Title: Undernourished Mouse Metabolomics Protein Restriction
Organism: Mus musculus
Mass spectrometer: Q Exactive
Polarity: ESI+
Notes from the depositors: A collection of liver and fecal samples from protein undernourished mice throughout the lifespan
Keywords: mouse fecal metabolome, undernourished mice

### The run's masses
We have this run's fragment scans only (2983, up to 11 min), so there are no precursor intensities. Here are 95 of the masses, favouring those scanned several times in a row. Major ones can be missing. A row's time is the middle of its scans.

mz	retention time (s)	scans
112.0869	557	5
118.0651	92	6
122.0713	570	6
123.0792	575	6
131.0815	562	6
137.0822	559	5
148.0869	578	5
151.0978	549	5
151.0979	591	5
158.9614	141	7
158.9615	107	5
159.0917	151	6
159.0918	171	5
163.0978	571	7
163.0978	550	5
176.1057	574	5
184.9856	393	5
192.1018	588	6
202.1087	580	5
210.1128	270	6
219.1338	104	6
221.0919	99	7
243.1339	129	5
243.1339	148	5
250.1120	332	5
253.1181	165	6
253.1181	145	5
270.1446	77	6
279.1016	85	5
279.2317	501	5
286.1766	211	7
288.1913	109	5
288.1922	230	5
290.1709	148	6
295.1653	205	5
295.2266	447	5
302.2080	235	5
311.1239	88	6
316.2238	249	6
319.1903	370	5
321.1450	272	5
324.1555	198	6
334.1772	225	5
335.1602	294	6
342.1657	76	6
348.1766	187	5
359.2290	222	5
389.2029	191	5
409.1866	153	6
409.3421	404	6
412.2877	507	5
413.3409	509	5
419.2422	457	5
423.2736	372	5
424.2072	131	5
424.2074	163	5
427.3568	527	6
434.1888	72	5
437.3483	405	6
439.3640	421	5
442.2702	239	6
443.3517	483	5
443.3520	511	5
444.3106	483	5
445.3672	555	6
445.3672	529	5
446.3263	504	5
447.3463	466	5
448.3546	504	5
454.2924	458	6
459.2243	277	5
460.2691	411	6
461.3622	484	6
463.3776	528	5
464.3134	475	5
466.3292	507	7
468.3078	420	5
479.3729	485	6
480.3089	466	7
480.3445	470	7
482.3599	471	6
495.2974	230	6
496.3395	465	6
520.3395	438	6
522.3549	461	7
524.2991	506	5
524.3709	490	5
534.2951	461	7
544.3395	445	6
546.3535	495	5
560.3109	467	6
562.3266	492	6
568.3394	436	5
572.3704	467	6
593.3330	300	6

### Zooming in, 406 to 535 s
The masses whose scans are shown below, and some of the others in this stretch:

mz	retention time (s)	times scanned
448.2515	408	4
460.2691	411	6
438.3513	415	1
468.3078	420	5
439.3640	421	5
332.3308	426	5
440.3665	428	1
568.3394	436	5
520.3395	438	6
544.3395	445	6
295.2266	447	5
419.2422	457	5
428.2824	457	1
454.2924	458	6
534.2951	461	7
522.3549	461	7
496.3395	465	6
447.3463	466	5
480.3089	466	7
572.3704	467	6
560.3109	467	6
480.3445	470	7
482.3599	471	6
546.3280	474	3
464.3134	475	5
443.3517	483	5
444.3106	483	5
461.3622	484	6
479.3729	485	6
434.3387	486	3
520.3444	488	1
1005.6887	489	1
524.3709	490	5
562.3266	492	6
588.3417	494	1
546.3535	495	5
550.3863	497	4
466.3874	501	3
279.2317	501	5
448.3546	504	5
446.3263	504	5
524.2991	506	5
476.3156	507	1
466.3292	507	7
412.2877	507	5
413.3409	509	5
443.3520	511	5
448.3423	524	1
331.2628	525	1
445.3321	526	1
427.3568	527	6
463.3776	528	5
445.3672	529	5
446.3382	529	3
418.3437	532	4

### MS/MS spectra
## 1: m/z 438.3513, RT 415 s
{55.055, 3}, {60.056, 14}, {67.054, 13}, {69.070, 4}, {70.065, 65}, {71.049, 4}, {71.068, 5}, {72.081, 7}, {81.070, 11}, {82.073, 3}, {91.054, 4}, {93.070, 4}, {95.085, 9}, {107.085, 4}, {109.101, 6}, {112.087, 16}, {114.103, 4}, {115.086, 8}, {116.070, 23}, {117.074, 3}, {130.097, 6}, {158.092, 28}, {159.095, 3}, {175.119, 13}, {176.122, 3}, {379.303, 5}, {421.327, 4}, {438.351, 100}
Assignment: Low-mass fragments fit 158.092 C6H12N3O2+, 130.097 C5H12N3O+, 116.070 C5H10NO2+, 115.086 C5H11N2O+, 114.103 C5H12N3+, 112.087 C5H10N3+, 109.101 C8H13+, 107.085 C8H11+, 95.085 C7H11+, 93.070 C7H9+, 91.054 C7H7+, 81.070 C6H9+, 72.081 C4H10N+, 71.049 C4H7O+, 70.065 C4H8N+, 69.070 C5H9+, 67.054 C5H7+. Commonly read as 70.065 (proline immonium), though other structures fit.

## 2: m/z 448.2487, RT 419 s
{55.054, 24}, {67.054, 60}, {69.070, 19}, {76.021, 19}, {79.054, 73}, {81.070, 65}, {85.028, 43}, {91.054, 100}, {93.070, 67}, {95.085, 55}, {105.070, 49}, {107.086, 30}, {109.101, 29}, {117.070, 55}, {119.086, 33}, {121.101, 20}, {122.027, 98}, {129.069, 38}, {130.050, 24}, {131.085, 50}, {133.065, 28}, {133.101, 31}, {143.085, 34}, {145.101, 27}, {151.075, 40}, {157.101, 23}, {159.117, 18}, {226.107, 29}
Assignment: Low-mass fragments fit 159.117 C12H15+, 157.101 C12H13+, 145.101 C11H13+, 143.085 C11H11+, 133.101 C10H13+, 131.085 C10H11+, 130.050 C5H8NO3+, 129.069 C10H9+, 121.101 C9H13+, 119.086 C9H11+, 117.070 C9H9+, 109.101 C8H13+, 107.086 C8H11+, 105.070 C8H9+, 95.085 C7H11+, 93.070 C7H9+, 91.054 C7H7+, 85.028 C4H5O2+, 81.070 C6H9+, 79.054 C6H7+, 69.070 C5H9+, 67.054 C5H7+, 55.054 C4H7+. Commonly read as 91.054 (benzyl or tropylium), though other structures fit.

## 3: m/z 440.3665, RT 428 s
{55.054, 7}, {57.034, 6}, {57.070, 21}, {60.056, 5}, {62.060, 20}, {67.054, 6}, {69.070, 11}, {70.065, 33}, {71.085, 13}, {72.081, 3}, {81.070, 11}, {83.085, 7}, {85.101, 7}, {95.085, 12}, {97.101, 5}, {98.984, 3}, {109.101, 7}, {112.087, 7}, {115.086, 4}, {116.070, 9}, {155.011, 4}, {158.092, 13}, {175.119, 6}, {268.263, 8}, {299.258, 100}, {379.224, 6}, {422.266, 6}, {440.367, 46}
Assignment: Low-mass fragments fit 158.092 C6H12N3O2+, 116.070 C5H10NO2+, 112.087 C5H10N3+, 109.101 C8H13+, 95.085 C7H11+, 85.101 C6H13+, 83.085 C6H11+, 81.070 C6H9+, 71.085 C5H11+, 70.065 C4H8N+, 69.070 C5H9+, 67.054 C5H7+, 62.060 C2H8NO+, 57.070 C4H9+, 57.034 C3H5O+, 55.054 C4H7+. Commonly read as 70.065 (proline immonium), though other structures fit.

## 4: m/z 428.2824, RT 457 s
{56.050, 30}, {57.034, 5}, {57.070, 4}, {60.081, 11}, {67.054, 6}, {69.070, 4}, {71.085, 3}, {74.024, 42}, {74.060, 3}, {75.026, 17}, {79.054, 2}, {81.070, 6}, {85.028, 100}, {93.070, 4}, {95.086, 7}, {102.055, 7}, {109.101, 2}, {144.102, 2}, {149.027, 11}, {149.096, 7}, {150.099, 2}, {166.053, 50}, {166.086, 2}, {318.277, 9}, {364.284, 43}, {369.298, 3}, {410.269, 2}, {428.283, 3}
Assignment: C23H42NO4S+; most likely C23H41NO4S as [M+H]+. No structure assigned. Likely class: Carboxylic acids and derivatives. A better scan would help confirm this.
Fragment ions:
428.283: C23H42NO4S+ precursor
364.284: C22H38NO3+ (CH4OS lost)
166.053: C5H12NO3S+
149.096: C10H13O+
149.027: C5H9O3S+
102.055: C4H8NO2+
95.086: C7H11+
85.028: C4H5O2+
81.070: C6H9+
74.024: C2H4NO2+
69.070: C5H9+
67.054: C5H7+
60.081: C3H10N+
57.070: C4H9+
57.034: C3H5O+
56.050: C3H6N+

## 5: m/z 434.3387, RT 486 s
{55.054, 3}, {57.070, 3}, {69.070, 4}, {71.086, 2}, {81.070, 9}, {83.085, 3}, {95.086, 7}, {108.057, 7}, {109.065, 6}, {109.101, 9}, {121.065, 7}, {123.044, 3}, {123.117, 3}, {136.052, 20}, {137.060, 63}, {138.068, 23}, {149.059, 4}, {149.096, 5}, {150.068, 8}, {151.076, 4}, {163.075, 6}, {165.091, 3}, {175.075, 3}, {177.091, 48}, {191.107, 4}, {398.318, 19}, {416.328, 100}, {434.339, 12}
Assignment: Precursor loses H2O to 416.328, 2 H2O to 398.318. Candidate ion formulas, none certain: C23H49NO4P+ 0.58; C25H44N3O3+ 0.15. If right, neutral C23H48NO4P, [M+H]+. Under C23H49NO4P+: assigned ions: 416.328 C23H47NO3P+, 149.096 C10H13O+, 121.065 C8H9O+, 109.101 C8H13+, 109.065 C7H9O+, 95.086 C7H11+, 81.070 C6H9+, 69.070 C5H9+.

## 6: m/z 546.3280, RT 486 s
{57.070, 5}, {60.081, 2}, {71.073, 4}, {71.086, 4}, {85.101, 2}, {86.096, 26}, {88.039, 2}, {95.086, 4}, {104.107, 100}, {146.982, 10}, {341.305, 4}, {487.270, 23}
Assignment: Best ion formula, uncertain: C28H44N5O6+. The call may need more than this one scan.
Fragment ions:
104.107: C5H14NO+
86.096: C5H12N+
71.086: C5H11+
57.070: C4H9+

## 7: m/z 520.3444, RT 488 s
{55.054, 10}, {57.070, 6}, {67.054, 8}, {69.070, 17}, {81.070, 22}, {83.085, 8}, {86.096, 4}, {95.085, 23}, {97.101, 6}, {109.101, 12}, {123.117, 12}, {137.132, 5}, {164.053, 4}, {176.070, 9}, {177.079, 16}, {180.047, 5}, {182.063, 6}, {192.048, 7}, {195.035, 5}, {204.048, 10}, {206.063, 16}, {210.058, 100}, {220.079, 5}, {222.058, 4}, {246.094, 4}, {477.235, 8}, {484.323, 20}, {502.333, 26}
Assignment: Precursor loses H2O to 502.333, 2 H2O to 484.323. Low-mass fragments fit 123.117 C9H15+, 109.101 C8H13+, 97.101 C7H13+, 95.085 C7H11+, 83.085 C6H11+, 81.070 C6H9+, 69.070 C5H9+, 67.054 C5H7+, 57.070 C4H9+, 55.054 C4H7+. Candidate ion formulas, none certain: C30H50NO4S+ 0.49.

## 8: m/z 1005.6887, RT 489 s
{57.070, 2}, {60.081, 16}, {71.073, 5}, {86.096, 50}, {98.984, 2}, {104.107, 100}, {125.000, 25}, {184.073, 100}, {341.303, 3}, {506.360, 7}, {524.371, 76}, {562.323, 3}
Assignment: Low-mass fragments fit 104.107 C5H14NO+, 86.096 C5H12N+, 60.081 C3H10N+. Commonly read as 104.107 (choline), though other structures fit.

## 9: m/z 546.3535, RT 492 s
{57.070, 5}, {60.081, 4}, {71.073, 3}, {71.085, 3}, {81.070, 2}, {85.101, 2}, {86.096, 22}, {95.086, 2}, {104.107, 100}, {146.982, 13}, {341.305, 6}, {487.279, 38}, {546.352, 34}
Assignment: C26H54NNaO7P+; most likely C26H54NO7P as [M+Na]+. No structure assigned.
Fragment ions:
546.352: C26H54NNaO7P+ precursor
487.279: C23H45NaO7P+ (C3H9N lost)
341.305: C21H41O3+
146.982: C2H5NaO4P+
104.107: C5H14NO+
86.096: C5H12N+
57.070: C4H9+

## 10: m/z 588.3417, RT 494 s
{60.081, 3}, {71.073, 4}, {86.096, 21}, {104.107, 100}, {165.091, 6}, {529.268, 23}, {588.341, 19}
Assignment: Probably LPC 20:1, C28H56NO7P, as [M+K]+. This ion alone may not settle the call.
Fragment ions:
588.341: C28H56KNO7P+ precursor
529.268: C25H47KO7P+ (C3H9N lost)
165.091: C10H13O2+
104.107: C5H14NO+
86.096: C5H12N+

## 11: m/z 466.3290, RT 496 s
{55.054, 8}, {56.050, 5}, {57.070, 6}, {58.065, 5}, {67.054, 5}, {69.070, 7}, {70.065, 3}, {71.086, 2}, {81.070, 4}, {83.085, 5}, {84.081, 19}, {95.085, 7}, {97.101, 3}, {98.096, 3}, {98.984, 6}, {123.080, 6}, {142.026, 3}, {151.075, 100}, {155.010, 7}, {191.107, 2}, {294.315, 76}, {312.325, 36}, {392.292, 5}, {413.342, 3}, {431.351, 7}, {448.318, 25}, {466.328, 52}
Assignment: A weak lead: LPE O-18:1, C23H48NO6P, [M+H]+.
Fragment ions:
466.328: C23H49NO6P+ precursor
448.318: C23H47NO5P+ (H2O lost)
392.292: C20H43NO4P+ (C3H6O2 lost)
312.325: C20H42NO+
294.315: C20H40N+
155.010: C3H8O5P+
151.075: C9H11O2+
123.080: C8H11O+
98.984: H4O4P+
95.085: C7H11+
84.081: C5H10N+
83.085: C6H11+
69.070: C5H9+
67.054: C5H7+
58.065: C3H8N+
57.070: C4H9+
56.050: C3H6N+
55.054: C4H7+

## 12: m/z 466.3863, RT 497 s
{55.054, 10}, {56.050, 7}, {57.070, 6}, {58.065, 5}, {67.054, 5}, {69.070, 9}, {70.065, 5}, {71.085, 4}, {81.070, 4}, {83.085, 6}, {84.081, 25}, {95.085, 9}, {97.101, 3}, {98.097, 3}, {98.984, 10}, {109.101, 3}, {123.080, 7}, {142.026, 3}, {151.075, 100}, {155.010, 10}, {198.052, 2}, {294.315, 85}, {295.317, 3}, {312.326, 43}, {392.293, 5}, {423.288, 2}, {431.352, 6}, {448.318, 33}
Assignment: Low-mass fragments fit 123.080 C8H11O+, 95.085 C7H11+, 84.081 C5H10N+, 83.085 C6H11+, 69.070 C5H9+, 67.054 C5H7+, 58.065 C3H8N+, 57.070 C4H9+, 56.050 C3H6N+, 55.054 C4H7+. Commonly read as 84.081 (lysine or pipecolate immonium), though other structures fit.

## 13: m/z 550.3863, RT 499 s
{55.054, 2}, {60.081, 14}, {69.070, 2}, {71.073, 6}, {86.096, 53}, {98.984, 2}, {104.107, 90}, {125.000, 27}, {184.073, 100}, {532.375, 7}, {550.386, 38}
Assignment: Comes out with scan 10, and the two masses fit one molecule, C28H56NO7P, as [M+K]+ there and [M+H]+ here. Lipid: LPC 20:1 (C28H56NO7P, [M+H]+). Double-bond position and branching are not determined.
Fragment ions:
550.386: C28H57NO7P+ precursor
532.375: C28H55NO6P+ (H2O lost)
184.073: C5H15NO4P+
125.000: C2H6O4P+
104.107: C5H14NO+
86.096: C5H12N+
60.081: C3H10N+

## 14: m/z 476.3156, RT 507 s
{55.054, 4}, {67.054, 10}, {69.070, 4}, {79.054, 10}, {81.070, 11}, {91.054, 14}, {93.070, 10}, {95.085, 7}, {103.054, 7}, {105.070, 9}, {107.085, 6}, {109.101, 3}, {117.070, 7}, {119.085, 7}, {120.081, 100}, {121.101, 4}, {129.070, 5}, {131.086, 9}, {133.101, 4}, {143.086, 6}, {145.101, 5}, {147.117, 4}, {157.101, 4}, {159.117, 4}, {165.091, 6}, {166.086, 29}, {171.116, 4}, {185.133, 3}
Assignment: C31H41NO3, seen as [M+H]+: FA 22:6 amide of phenylalanine.
Fragment ions:
185.133: C14H17+
171.116: C13H15+
166.086: C9H12NO2+
159.117: C12H15+
157.101: C12H13+
147.117: C11H15+
145.101: C11H13+
143.086: C11H11+
133.101: C10H13+
131.086: C10H11+
129.070: C10H9+
121.101: C9H13+
120.081: C8H10N+
119.085: C9H11+
117.070: C9H9+
107.085: C8H11+
105.070: C8H9+
103.054: C8H7+
95.085: C7H11+
93.070: C7H9+
91.054: C7H7+
81.070: C6H9+
79.054: C6H7+
69.070: C5H9+
67.054: C5H7+
55.054: C4H7+

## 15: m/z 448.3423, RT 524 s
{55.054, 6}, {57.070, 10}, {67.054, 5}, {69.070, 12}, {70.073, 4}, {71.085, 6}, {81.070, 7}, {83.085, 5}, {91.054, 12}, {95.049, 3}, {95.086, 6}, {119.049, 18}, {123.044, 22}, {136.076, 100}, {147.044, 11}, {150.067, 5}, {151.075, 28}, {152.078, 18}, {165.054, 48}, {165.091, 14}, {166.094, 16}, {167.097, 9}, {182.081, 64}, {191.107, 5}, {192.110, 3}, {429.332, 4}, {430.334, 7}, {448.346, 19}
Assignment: The ion is C27H46NO4+.
Fragment ions:
448.346: C27H46NO4+ precursor
191.107: C12H15O2+
182.081: C9H12NO3+
165.091: C10H13O2+
165.054: C9H9O3+
151.075: C9H11O2+
147.044: C9H7O2+
136.076: C8H10NO+
123.044: C7H7O2+
119.049: C8H7O+
95.086: C7H11+
91.054: C7H7+
83.085: C6H11+
81.070: C6H9+
71.085: C5H11+
69.070: C5H9+
67.054: C5H7+
57.070: C4H9+
55.054: C4H7+

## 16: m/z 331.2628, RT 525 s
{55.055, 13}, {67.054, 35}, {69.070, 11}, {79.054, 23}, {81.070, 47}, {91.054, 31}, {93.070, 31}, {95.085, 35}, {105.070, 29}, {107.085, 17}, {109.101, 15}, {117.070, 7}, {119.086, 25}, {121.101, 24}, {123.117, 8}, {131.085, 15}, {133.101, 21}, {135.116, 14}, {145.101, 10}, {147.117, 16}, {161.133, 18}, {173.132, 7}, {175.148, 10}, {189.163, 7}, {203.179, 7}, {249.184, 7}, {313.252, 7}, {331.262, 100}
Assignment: A weak lead: FA 22:4;O, C22H36O3, [M+H-H2O]+.
Fragment ions:
331.262: C22H35O2+ precursor
313.252: C22H33O+ (H2O lost)
249.184: C16H25O2+ (C6H10 lost)
203.179: C15H23+
189.163: C14H21+
175.148: C13H19+
173.132: C13H17+
161.133: C12H17+
147.117: C11H15+
145.101: C11H13+
135.116: C10H15+
133.101: C10H13+
131.085: C10H11+
123.117: C9H15+
121.101: C9H13+
119.086: C9H11+
117.070: C9H9+
109.101: C8H13+
107.085: C8H11+
105.070: C8H9+
95.085: C7H11+
93.070: C7H9+
91.054: C7H7+
81.070: C6H9+
79.054: C6H7+
69.070: C5H9+
67.054: C5H7+
55.055: C4H7+

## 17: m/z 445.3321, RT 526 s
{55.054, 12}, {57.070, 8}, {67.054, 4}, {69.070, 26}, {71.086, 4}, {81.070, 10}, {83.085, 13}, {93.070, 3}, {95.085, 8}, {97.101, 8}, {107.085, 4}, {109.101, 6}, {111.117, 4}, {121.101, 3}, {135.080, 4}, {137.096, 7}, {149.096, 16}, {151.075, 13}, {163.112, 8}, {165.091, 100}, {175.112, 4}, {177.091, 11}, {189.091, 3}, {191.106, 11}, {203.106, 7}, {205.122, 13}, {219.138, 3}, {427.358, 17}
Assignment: Best ion formula, uncertain: C28H45O4+. A better scan would help confirm this.
Fragment ions:
205.122: C13H17O2+
203.106: C13H15O2+
191.106: C12H15O2+
177.091: C11H13O2+
165.091: C10H13O2+
163.112: C11H15O+
151.075: C9H11O2+
149.096: C10H13O+
137.096: C9H13O+
111.117: C8H15+
109.101: C8H13+
97.101: C7H13+
95.085: C7H11+
83.085: C6H11+
81.070: C6H9+
71.086: C5H11+
69.070: C5H9+
57.070: C4H9+
55.054: C4H7+

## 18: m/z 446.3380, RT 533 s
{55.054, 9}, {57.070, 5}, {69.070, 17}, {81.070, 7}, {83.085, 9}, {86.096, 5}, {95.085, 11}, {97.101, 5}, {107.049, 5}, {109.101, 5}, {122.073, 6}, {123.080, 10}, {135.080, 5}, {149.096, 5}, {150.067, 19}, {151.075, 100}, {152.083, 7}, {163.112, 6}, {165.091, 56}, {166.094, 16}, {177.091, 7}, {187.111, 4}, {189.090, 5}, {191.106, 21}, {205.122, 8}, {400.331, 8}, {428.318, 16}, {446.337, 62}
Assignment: Candidate ion formulas, none certain: C26H44N3O3+ 0.77. If right, neutral C26H43N3O3, [M+H]+. Under C26H44N3O3+: peaks explained: 400.331 C25H42N3O+, 205.122 C13H17O2+, 191.106 C12H15O2+, 189.090 C12H13O2+, 187.111 C13H15O+, 177.091 C11H13O2+, 165.091 C10H13O2+, 163.112 C11H15O+, 151.075 C9H11O2+, 149.096 C10H13O+, 135.080 C9H11O+, 123.080 C8H11O+, 109.101 C8H13+, 107.049 C7H7O+, 97.101 C7H13+, 95.085 C7H11+, 86.096 C5H12N+, 83.085 C6H11+, 81.070 C6H9+, 69.070 C5H9+, 57.070 C4H9+, 55.054 C4H7+.

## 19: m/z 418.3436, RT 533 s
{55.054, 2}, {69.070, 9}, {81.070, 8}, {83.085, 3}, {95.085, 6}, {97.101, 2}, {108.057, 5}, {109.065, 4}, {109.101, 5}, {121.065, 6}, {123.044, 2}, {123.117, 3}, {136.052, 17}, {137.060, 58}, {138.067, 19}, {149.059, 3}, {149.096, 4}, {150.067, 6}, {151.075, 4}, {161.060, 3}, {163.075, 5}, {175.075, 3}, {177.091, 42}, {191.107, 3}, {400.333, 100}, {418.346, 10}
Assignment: Precursor loses H2O to 400.333. Candidate ion formulas, none certain: C25H44N3O2+ 0.62. If right, neutral C25H43N3O2, [M+H]+. Under C25H44N3O2+: assigned product ions: 400.333 C25H42N3O+, 177.091 C11H13O2+, 163.075 C10H11O2+, 137.060 C8H9O2+, 121.065 C8H9O+, 109.101 C8H13+, 109.065 C7H9O+, 95.085 C7H11+, 81.070 C6H9+, 69.070 C5H9+.

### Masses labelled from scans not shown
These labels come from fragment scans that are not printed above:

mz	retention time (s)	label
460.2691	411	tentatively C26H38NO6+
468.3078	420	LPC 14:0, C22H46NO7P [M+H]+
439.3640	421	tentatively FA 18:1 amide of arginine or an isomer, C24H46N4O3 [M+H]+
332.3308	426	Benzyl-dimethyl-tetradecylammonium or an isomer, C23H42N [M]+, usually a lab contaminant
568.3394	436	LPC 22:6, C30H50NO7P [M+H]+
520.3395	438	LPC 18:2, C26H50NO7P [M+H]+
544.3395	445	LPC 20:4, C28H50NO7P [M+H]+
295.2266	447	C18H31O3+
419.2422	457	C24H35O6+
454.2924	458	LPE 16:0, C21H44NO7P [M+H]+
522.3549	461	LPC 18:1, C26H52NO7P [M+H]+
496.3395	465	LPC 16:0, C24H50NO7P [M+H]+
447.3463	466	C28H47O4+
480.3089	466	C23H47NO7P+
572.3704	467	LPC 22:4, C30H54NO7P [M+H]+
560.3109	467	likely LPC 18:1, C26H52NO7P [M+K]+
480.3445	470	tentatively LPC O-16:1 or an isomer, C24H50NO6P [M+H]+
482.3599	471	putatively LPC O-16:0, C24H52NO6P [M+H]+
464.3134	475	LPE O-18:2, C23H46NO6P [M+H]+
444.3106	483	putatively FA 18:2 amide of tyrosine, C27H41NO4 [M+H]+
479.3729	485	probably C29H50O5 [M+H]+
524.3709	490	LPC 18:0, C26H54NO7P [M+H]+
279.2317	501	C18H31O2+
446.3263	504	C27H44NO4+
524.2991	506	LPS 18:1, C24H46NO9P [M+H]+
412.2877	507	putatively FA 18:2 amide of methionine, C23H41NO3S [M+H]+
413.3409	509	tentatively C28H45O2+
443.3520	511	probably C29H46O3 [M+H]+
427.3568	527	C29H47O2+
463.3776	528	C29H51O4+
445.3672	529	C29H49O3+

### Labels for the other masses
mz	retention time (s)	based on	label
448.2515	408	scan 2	unknown
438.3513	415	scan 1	unknown
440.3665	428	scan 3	unknown
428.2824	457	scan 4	probably C23H41NO4S [M+H]+
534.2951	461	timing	probably [M+K]+ of the molecule that gives 496.3395 (LPC 16:0)
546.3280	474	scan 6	tentatively C28H44N5O6+
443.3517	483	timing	probably [M+H-2H2O]+ of the molecule that gives 479.3729 (C29H50O5)
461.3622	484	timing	probably [M+H-H2O]+ of the molecule that gives 479.3729 (C29H50O5)
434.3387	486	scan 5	unknown
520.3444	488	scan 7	unknown
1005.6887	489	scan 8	unknown
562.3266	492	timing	probably [M+K]+ of the molecule that gives 524.3709 (LPC 18:0)
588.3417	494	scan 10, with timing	probably [M+K]+ of the molecule that gives 550.3863 (LPC 20:1)
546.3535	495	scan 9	probably C26H54NO7P [M+Na]+
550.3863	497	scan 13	LPC 20:1, C28H56NO7P [M+H]+
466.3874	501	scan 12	unknown
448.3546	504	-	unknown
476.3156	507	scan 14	putatively FA 22:6 amide of phenylalanine, C31H41NO3 [M+H]+
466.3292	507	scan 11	tentatively LPE O-18:1, C23H48NO6P [M+H]+
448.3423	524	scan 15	C27H46NO4+
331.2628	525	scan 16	tentatively FA 22:4;O, C22H36O3 [M+H-H2O]+
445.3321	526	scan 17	tentatively C28H45O4+
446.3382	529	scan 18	unknown
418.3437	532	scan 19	unknown

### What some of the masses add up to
- At 465 s, 2 masses probably come from one molecule, LPC 16:0 (C24H50NO7P): 496.3395 [M+H]+ and 534.2951 [M+K]+.
- At 485 s, 3 masses probably come from one molecule, C29H50O5: 479.3729 [M+H]+, 461.3622 [M+H-H2O]+ and 443.3517 [M+H-2H2O]+.
- At 490 s, 2 masses probably come from one molecule, LPC 18:0 (C26H54NO7P): 524.3709 [M+H]+ and 562.3266 [M+K]+.
- At 497 s, 2 masses probably come from one molecule, LPC 20:1 (C28H56NO7P): 550.3863 [M+H]+ and 588.3417 [M+K]+.